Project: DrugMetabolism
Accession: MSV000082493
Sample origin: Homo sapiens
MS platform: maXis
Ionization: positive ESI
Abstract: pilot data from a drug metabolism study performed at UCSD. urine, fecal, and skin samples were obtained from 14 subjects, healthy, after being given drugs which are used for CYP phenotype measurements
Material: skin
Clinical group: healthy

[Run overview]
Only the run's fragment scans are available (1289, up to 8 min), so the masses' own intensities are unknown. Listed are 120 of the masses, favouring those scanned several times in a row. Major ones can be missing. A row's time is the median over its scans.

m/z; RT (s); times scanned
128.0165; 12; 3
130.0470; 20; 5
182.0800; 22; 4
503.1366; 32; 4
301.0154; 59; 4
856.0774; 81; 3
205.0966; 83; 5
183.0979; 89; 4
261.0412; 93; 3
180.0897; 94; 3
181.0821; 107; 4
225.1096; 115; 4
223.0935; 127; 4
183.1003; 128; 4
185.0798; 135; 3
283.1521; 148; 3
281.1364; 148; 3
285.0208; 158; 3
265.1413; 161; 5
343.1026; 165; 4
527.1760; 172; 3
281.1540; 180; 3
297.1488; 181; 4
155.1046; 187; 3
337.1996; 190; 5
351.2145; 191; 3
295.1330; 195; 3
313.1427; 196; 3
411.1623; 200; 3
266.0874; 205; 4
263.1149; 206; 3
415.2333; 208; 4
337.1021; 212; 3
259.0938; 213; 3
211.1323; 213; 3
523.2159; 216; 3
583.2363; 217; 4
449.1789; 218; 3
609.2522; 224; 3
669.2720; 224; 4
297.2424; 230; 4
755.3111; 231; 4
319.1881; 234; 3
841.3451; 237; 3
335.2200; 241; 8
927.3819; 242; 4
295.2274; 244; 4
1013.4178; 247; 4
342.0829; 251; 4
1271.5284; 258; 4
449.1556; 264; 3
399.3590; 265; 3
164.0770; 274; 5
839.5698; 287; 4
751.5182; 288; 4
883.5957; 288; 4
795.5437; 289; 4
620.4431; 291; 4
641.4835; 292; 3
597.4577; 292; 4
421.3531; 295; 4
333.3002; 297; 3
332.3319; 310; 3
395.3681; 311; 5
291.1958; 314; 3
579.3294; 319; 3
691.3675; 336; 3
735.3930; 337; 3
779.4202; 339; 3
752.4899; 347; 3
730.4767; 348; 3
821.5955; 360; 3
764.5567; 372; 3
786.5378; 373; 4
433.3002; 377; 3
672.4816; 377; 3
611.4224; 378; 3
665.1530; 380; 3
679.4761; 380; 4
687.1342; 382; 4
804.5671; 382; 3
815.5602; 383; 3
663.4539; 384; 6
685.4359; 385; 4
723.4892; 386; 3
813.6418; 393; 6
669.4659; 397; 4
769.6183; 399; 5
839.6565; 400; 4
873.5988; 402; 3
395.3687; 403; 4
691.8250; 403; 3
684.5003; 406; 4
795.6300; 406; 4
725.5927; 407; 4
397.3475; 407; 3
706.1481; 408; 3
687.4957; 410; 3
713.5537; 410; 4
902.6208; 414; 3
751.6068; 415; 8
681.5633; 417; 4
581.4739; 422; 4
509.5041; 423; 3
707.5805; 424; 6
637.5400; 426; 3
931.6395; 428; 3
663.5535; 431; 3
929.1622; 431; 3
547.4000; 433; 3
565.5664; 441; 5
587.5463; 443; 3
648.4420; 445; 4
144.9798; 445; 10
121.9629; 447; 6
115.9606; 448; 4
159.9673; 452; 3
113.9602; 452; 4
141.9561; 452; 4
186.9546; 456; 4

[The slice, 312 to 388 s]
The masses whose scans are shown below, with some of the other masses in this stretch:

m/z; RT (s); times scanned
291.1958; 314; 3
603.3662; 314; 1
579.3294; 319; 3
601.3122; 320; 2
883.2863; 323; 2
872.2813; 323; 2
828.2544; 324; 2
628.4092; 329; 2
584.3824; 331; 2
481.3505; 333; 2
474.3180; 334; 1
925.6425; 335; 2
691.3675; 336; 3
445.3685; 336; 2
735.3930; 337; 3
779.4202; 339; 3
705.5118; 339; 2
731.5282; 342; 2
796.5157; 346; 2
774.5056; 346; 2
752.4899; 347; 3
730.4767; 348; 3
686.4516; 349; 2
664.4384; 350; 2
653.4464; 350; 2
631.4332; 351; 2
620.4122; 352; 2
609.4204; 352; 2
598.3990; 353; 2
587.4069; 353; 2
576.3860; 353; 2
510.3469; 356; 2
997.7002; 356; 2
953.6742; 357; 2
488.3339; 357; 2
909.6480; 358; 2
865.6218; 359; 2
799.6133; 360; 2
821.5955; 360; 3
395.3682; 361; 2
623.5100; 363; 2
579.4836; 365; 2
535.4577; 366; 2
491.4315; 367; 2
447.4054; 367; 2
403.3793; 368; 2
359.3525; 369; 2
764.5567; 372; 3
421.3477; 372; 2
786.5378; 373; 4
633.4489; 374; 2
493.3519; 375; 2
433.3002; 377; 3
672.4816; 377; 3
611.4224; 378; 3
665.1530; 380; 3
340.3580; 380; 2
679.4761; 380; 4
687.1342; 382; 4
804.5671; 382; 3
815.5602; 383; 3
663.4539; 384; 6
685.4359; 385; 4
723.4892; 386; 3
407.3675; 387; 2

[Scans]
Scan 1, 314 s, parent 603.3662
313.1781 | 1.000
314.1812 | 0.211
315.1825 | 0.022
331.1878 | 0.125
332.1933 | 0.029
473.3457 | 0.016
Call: Composition C36H52NaO6+; not identified further.

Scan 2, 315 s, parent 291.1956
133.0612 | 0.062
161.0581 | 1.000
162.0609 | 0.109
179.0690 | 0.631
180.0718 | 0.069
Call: Fragment formulas: 179.0690 C10H11O3+, 161.0581 C10H9O2+. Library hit: Octinoxate; C18H26O3; [M+H]+; CCCCC(CC)COC(=O)C=Cc1ccc(OC)cc1. A positional isomer or stereoisomer could give the same spectrum.

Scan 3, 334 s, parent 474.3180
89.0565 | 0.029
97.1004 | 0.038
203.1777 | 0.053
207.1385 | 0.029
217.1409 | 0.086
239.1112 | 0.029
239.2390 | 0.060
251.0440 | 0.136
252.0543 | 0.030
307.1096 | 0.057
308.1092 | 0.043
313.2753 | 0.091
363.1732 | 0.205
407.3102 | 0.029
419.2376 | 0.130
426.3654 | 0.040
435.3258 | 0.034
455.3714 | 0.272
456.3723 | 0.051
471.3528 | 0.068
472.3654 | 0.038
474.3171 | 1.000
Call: Low-mass fragments fit 97.1004 C7H13+.

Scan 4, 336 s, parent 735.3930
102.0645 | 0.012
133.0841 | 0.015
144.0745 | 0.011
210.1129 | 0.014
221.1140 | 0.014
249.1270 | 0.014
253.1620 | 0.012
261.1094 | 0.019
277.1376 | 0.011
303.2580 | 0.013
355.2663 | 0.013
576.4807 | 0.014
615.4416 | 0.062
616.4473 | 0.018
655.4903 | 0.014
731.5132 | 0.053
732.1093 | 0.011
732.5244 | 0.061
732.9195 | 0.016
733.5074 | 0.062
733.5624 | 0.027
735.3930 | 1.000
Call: Low-mass fragments fit 144.0745 C5H10N3O2+, 102.0645 C3H8N3O+.

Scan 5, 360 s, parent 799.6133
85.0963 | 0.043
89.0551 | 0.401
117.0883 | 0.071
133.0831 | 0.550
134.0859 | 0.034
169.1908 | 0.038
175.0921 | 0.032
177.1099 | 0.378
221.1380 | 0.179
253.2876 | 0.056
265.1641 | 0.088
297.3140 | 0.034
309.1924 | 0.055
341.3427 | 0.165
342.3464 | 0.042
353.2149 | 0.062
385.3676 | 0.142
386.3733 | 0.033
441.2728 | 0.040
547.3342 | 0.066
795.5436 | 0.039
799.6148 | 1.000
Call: Fragments: 341.3427 C22H45O2+, 221.1380 C10H21O5+, 177.1099 C8H17O4+. Tentative composition C42H87O13+.
Structure candidates for C42H86O13 [M+H]+, most likely first: CCCCCCCCCCCCCCCCCCOCCOCCOCCOCCOCCOCCOCCOCCOCCOCCOCCOCCO 0.38; not listed 0.62

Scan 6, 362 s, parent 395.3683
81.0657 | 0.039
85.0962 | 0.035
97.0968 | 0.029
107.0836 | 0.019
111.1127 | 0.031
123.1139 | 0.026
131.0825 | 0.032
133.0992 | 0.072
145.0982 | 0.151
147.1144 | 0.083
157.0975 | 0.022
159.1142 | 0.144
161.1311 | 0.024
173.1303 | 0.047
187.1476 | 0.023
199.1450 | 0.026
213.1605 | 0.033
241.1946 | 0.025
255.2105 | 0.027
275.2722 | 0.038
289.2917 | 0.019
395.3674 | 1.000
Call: Tentative composition C29H47+. This scan alone may not settle the call.

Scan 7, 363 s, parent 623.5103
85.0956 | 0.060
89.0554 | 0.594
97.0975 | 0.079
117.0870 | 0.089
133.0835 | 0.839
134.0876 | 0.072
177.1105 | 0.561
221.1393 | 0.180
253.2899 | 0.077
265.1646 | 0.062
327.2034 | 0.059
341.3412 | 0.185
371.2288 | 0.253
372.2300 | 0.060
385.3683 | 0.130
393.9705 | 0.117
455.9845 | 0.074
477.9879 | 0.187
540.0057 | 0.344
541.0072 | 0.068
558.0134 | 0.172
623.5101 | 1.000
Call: Fragment formulas: 385.3683 C24H49O3+, 371.2288 C16H35O9+, 341.3412 C22H45O2+. Ion C34H71O9+, likely [M+H]+ of C34H70O9; structure open.

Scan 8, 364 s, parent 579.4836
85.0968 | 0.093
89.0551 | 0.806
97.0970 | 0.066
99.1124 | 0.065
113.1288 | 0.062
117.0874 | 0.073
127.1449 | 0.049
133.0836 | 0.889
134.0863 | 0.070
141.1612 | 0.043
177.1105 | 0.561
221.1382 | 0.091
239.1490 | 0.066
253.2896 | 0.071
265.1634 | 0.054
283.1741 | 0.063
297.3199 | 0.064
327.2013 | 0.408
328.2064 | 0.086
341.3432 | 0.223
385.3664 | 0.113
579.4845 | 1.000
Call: Fragment formulas: 341.3432 C22H45O2+, 327.2013 C14H31O8+. Tentatively CCCCCCCCCCCCCCCCCCOCCOCCOCCOCCOCCOCCOCCO or a related isomer (C32H66O8, [M+H]+). Class: Organooxygen compounds.
Structure candidates for C32H66O8 [M+H]+, most likely first: CCCCCCCCCCCCCCCCCCOCCOCCOCCOCCOCCOCCOCCO 0.40; not listed 0.60

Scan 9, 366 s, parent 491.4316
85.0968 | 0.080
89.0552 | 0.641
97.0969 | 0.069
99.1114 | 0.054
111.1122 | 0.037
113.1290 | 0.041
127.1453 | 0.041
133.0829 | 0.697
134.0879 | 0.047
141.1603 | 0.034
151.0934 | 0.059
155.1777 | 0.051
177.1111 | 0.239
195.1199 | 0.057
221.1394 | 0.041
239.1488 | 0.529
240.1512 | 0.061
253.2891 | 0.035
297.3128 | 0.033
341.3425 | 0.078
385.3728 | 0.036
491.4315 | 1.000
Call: Fragments: 341.3425 C22H45O2+, 239.1488 C10H23O6+, 195.1199 C8H19O5+. Ion C28H59O6+, likely [M+H]+ of C28H58O6; structure open.

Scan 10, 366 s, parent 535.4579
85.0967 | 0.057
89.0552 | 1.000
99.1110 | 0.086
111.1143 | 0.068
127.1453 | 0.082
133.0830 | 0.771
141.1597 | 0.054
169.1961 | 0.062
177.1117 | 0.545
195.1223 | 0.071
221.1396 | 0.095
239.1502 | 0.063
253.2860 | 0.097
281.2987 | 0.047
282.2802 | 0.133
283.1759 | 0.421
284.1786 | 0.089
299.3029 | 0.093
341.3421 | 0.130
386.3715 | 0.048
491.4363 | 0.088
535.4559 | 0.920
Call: Assigned product ions: 341.3421 C22H45O2+, 283.1759 C12H27O7+. Ion C30H63O7+, likely [M+H]+ of C30H62O7; structure open.

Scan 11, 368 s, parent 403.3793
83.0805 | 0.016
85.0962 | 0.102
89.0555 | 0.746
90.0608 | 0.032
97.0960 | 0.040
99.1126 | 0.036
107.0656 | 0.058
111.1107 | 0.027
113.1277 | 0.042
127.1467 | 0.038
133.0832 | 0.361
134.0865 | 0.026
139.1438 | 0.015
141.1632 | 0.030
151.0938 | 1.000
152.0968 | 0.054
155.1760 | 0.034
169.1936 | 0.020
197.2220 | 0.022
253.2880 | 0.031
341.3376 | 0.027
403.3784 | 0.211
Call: Tentative composition C24H51O4+. This scan alone may not settle the call. Some main peaks are unassigned, so the spectrum may be mixed.

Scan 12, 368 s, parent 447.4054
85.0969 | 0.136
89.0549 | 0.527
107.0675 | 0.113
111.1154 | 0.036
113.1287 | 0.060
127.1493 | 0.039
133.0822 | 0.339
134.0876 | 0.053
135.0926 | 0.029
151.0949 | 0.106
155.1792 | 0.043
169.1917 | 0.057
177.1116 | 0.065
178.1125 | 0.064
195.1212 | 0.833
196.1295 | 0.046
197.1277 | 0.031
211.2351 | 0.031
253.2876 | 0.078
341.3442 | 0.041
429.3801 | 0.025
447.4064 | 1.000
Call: Peaks explained: 253.2876 C18H37+, 195.1212 C8H19O5+, 155.1792 C11H23+, 151.0949 C6H15O4+. Ion C26H55O5+, likely [M+H]+ of C26H54O5; structure open.

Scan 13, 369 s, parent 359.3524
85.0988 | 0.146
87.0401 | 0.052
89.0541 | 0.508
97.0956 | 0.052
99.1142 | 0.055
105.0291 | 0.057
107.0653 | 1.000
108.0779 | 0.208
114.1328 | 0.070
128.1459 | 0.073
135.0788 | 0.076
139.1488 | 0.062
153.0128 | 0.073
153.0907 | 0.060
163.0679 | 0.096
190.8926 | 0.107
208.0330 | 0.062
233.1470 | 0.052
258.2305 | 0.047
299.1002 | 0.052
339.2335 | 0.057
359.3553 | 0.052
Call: Composition C22H47O3+; not identified further. This scan alone may not settle the call. Some main peaks are unassigned, so the spectrum may be mixed.

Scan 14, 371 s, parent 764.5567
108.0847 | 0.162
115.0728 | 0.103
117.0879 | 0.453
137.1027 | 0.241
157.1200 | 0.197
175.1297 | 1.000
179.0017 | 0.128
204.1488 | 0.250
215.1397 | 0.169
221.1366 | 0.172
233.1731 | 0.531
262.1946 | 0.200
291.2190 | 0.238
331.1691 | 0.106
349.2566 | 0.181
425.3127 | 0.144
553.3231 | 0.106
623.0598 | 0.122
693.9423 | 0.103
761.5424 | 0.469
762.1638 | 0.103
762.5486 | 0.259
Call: Tentative composition C42H79NNaO9+. Another ion of the same compound would help confirm this.

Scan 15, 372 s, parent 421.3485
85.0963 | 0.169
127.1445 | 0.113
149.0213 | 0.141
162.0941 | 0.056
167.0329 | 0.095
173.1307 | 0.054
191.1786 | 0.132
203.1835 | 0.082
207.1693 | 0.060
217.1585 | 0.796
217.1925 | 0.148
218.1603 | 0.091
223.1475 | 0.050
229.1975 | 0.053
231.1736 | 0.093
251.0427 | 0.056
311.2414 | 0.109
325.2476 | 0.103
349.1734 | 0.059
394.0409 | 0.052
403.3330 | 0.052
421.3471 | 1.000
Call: Tentative composition C30H45O+. This scan alone may not settle the call.
Structure candidates for C30H46O2 [M+H-H2O]+, most likely first: CC(C)C1C(O)CC2(C)CCC3(C)C(=CCC4C5(C)C=CC(=O)C(C)(C)C5CCC43C)C12 0.10; not listed 0.90

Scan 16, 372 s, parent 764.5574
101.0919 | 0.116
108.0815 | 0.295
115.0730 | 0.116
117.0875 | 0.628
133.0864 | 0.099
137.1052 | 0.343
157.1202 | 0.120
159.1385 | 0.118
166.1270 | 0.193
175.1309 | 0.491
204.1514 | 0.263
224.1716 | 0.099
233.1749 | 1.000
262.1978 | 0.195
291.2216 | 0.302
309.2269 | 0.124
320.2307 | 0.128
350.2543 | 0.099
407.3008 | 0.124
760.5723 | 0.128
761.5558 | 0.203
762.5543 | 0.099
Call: Tentatively the lipid HexCer 36:2;O3 (C42H79NO9, [M+Na]+). Another ion of the same compound would help confirm this.

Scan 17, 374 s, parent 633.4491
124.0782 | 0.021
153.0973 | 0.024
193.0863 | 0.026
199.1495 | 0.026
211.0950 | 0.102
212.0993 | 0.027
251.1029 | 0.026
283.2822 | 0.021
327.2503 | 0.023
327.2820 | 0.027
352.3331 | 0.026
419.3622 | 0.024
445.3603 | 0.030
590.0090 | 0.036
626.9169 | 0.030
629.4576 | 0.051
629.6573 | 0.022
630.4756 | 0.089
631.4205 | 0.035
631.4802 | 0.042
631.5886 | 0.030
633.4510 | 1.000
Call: Tentative composition C39H62NaO5+. Another ion of the same compound would help confirm this.

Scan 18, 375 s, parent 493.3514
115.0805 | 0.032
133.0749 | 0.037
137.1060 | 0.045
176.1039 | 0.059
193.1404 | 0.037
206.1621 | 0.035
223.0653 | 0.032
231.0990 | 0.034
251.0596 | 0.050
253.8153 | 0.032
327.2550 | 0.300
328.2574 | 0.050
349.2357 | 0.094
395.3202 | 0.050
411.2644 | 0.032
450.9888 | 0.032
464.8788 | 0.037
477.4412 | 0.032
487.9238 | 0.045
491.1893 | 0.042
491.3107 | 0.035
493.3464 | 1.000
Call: Composition C27H50NaO6+; not identified further. This scan alone may not settle the call.

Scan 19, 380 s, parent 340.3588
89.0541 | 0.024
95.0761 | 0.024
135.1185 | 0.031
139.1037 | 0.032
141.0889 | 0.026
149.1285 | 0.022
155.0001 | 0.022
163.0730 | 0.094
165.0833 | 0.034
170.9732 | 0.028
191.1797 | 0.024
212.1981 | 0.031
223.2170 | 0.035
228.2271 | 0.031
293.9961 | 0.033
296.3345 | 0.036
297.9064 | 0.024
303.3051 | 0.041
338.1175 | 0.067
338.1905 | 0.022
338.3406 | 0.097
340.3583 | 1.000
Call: Tentative composition C22H46NO+. This scan alone may not settle the call.

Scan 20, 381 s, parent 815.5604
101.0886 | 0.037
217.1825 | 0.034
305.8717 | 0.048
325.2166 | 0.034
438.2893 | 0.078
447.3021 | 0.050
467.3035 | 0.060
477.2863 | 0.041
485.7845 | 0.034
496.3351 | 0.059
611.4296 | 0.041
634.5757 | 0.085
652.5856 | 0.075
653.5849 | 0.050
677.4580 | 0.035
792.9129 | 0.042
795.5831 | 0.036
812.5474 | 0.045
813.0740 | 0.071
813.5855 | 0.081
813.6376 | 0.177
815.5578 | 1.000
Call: Tentative composition C46H81NaO8P+. Another ion of the same compound would help confirm this.

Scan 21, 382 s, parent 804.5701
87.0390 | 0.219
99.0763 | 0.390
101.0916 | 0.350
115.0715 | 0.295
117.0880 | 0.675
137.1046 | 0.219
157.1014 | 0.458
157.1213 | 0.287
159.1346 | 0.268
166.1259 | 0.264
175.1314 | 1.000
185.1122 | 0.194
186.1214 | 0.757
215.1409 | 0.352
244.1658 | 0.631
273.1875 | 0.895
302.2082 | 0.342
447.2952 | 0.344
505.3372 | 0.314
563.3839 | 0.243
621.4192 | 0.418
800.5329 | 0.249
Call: Unknown.

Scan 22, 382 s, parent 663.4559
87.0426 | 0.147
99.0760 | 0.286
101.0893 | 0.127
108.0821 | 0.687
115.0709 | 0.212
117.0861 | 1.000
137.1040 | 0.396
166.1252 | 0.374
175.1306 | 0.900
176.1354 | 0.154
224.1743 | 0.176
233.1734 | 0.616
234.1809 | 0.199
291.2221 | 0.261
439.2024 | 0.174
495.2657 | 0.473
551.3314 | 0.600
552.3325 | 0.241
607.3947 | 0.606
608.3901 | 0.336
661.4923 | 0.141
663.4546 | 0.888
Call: Precursor loses C4H8 to 607.3947. Composition C42H64O4P+; not identified further. This scan alone may not settle the call.

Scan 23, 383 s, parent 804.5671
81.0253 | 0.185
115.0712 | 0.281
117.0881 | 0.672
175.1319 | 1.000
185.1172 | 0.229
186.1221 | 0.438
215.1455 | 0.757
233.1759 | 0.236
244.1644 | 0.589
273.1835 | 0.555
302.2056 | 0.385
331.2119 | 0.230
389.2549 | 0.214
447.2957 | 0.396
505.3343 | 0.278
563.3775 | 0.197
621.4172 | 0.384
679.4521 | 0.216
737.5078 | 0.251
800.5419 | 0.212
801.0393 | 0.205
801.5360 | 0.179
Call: Tentative composition C45H79N3O7P+. Another ion of the same compound would help confirm this.

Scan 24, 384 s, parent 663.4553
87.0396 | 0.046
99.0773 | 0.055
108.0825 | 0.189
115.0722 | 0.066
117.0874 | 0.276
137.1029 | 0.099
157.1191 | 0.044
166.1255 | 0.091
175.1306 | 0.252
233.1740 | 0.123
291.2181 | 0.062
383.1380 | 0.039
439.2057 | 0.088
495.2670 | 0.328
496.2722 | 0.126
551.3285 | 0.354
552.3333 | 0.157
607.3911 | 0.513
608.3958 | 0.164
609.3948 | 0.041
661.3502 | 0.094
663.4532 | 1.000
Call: Precursor loses C4H8 to 607.3911. Peaks explained: 607.3911 C38H56O4P+, 551.3285 C34H48O4P+, 495.2670 C30H40O4P+. [M+H]+ of C42H63O4P; best candidate, uncertain: Tris(2,4-di-tert-butylphenyl)phosphate, CC(C)(C)c1ccc(OP(=O)(Oc2ccc(C(C)(C)C)cc2C(C)(C)C)Oc2ccc(C(C)(C)C)cc2C(C)(C)C)c(C(C)(C)C)c1. Class: Organic phosphoric acids and derivatives.
Structure candidates for C42H63O4P [M+H]+, most likely first: Tris(2,4-di-tert-butylphenyl)phosphate, CC(C)(C)c1ccc(OP(=O)(Oc2ccc(C(C)(C)C)cc2C(C)(C)C)Oc2ccc(C(C)(C)C)cc2C(C)(C)C)c(C(C)(C)C)c1 0.52; tris(2,6-ditert-butylphenyl) phosphate, CC(C)(C)c1cccc(C(C)(C)C)c1OP(=O)(Oc1c(C(C)(C)C)cccc1C(C)(C)C)Oc1c(C(C)(C)C)cccc1C(C)(C)C 0.06; not listed 0.42

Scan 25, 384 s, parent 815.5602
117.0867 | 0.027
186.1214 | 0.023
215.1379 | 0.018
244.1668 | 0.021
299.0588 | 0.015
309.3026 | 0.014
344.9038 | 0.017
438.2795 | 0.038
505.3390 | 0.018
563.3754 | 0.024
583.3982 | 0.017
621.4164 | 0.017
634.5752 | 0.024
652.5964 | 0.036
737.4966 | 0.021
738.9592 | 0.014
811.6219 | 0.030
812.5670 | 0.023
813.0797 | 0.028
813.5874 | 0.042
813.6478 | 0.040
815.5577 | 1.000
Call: Tentative composition C46H81NaO8P+. Another ion of the same compound would help confirm this.

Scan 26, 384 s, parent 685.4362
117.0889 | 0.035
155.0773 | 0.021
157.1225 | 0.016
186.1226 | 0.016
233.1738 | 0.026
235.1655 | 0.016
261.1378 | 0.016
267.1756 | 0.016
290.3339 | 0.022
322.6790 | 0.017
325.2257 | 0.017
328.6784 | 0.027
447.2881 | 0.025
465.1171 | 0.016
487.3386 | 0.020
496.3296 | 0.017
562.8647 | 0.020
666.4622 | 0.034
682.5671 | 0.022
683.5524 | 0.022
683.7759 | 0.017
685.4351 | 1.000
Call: Appears at about the same time as scan 24, and together they fit one molecule, C42H63O4P, as [M+H]+ there and [M+Na]+ here. So this ion is probably C42H63NaO4P+.

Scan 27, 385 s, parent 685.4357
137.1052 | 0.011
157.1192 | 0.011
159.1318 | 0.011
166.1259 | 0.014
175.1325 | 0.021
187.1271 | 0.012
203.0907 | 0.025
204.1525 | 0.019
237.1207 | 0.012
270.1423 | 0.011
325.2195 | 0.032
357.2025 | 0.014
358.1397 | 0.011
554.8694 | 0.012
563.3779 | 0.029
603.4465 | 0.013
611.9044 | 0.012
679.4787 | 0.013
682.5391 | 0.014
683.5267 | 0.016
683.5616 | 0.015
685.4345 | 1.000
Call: Elutes with scan 24, and together they fit one molecule, C42H63O4P, as [M+H]+ there and [M+Na]+ here. So this ion is probably C42H63NaO4P+.

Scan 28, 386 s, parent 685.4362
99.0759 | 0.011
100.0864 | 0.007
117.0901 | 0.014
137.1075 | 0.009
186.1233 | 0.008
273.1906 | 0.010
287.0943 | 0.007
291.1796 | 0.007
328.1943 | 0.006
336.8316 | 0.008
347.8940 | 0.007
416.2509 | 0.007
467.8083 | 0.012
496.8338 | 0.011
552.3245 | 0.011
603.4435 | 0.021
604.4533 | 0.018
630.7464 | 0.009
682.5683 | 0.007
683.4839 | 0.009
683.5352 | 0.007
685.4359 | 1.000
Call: Comes out with scan 24, and together they fit one molecule, C42H63O4P, as [M+H]+ there and [M+Na]+ here. That would make the ion C42H63NaO4P+.

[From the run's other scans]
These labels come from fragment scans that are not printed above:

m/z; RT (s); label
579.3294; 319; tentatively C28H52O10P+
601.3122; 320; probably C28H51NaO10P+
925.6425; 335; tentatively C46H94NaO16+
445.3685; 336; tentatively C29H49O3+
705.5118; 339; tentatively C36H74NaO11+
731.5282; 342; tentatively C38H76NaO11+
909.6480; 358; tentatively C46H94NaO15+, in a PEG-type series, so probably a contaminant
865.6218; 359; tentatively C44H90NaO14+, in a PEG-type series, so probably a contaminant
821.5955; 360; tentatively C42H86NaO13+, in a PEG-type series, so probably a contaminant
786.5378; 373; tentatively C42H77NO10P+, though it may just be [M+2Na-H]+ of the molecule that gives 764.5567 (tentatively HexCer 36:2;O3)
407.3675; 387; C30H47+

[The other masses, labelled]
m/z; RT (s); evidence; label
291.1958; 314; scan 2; putatively Octinoxate, C18H26O3 [M+H]+, usually a lab contaminant
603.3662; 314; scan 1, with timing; probably [2M+Na]+ of the molecule that gives 291.1958 (putatively Octinoxate), usually a lab contaminant
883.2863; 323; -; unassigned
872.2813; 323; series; likely a PEG-type polymer or detergent, one of a series 44.026 Da apart in neutral mass
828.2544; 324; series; likely a PEG-type polymer or detergent, one of a series 44.026 Da apart in neutral mass
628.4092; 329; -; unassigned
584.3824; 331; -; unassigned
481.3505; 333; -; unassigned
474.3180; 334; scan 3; unassigned
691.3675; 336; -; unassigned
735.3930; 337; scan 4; unassigned
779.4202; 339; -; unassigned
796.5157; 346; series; likely a PEG-type polymer or detergent, one of a series 44.026 Da apart in neutral mass
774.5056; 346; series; likely a PEG-type polymer or detergent, one of a series 44.026 Da apart in neutral mass
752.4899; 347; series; likely a PEG-type polymer or detergent, one of a series 44.026 Da apart in neutral mass
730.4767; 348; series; likely a PEG-type polymer or detergent, one of a series 44.026 Da apart in neutral mass
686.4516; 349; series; likely a PEG-type polymer or detergent, one of a series 44.026 Da apart in neutral mass
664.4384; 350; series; likely a PEG-type polymer or detergent, one of a series 44.026 Da apart in neutral mass
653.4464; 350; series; likely a PEG-type polymer or detergent, one of a series 44.026 Da apart in neutral mass
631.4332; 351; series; likely a PEG-type polymer or detergent, one of a series 44.026 Da apart in neutral mass
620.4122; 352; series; likely a PEG-type polymer or detergent, one of a series 44.026 Da apart in neutral mass
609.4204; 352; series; likely a PEG-type polymer or detergent, one of a series 44.026 Da apart in neutral mass
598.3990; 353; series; likely a PEG-type polymer or detergent, one of a series 44.026 Da apart in neutral mass
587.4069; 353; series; likely a PEG-type polymer or detergent, one of a series 44.026 Da apart in neutral mass
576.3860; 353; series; likely a PEG-type polymer or detergent, one of a series 44.026 Da apart in neutral mass
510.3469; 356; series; likely a PEG-type polymer or detergent, one of a series 44.026 Da apart in neutral mass
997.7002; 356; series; likely a PEG-type polymer or detergent, one of a series 44.026 Da apart in neutral mass
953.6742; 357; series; likely a PEG-type polymer or detergent, one of a series 44.026 Da apart in neutral mass
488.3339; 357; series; likely a PEG-type polymer or detergent, one of a series 44.026 Da apart in neutral mass
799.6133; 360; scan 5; tentatively C42H87O13+, in a PEG-type series, so probably a contaminant
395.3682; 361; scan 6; tentatively C29H47+
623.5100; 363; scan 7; probably C34H70O9 [M+H]+, in a PEG-type series, so probably a contaminant
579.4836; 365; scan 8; tentatively CCCCCCCCCCCCCCCCCCOCCOCCOCCOCCOCCOCCOCCO or an isomer, C32H66O8 [M+H]+, usually a lab contaminant
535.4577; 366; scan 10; probably C30H62O7 [M+H]+, in a PEG-type series, so probably a contaminant
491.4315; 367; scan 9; probably C28H58O6 [M+H]+, in a PEG-type series, so probably a contaminant
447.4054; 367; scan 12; probably C26H54O5 [M+H]+, in a PEG-type series, so probably a contaminant
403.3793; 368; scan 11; tentatively C24H51O4+ (the spectrum may be mixed), in a PEG-type series, so probably a contaminant
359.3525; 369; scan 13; probably C22H47O3+ (the spectrum may be mixed), in a PEG-type series, so probably a contaminant
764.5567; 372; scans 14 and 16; tentatively HexCer 36:2;O3, C42H79NO9 [M+Na]+
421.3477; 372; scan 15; tentatively C30H45O+
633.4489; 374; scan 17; tentatively C39H62NaO5+
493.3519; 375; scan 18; probably C27H50NaO6+
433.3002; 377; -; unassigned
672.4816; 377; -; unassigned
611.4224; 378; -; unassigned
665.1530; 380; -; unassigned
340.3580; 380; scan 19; tentatively C22H46NO+
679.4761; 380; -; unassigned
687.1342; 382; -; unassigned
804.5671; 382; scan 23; tentatively C45H79N3O7P+
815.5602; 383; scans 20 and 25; tentatively C46H81NaO8P+
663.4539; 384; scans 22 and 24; tentatively Tris(2,4-di-tert-butylphenyl)phosphate, C42H63O4P [M+H]+, usually a lab contaminant
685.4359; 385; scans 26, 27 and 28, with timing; probably [M+Na]+ of the molecule that gives 663.4539 (tentatively Tris(2,4-di-tert-butylphenyl)phosphate), usually a lab contaminant
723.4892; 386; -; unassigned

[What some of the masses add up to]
- At 314 s, 2 masses probably come from one molecule, putatively Octinoxate (C18H26O3), usually a lab contaminant: 291.1958 [M+H]+ and 603.3662 [2M+Na]+.
- At 384 s, 2 masses probably come from one molecule, tentatively Tris(2,4-di-tert-butylphenyl)phosphate (C42H63O4P), usually a lab contaminant: 663.4539 [M+H]+ and 685.4359 [M+Na]+.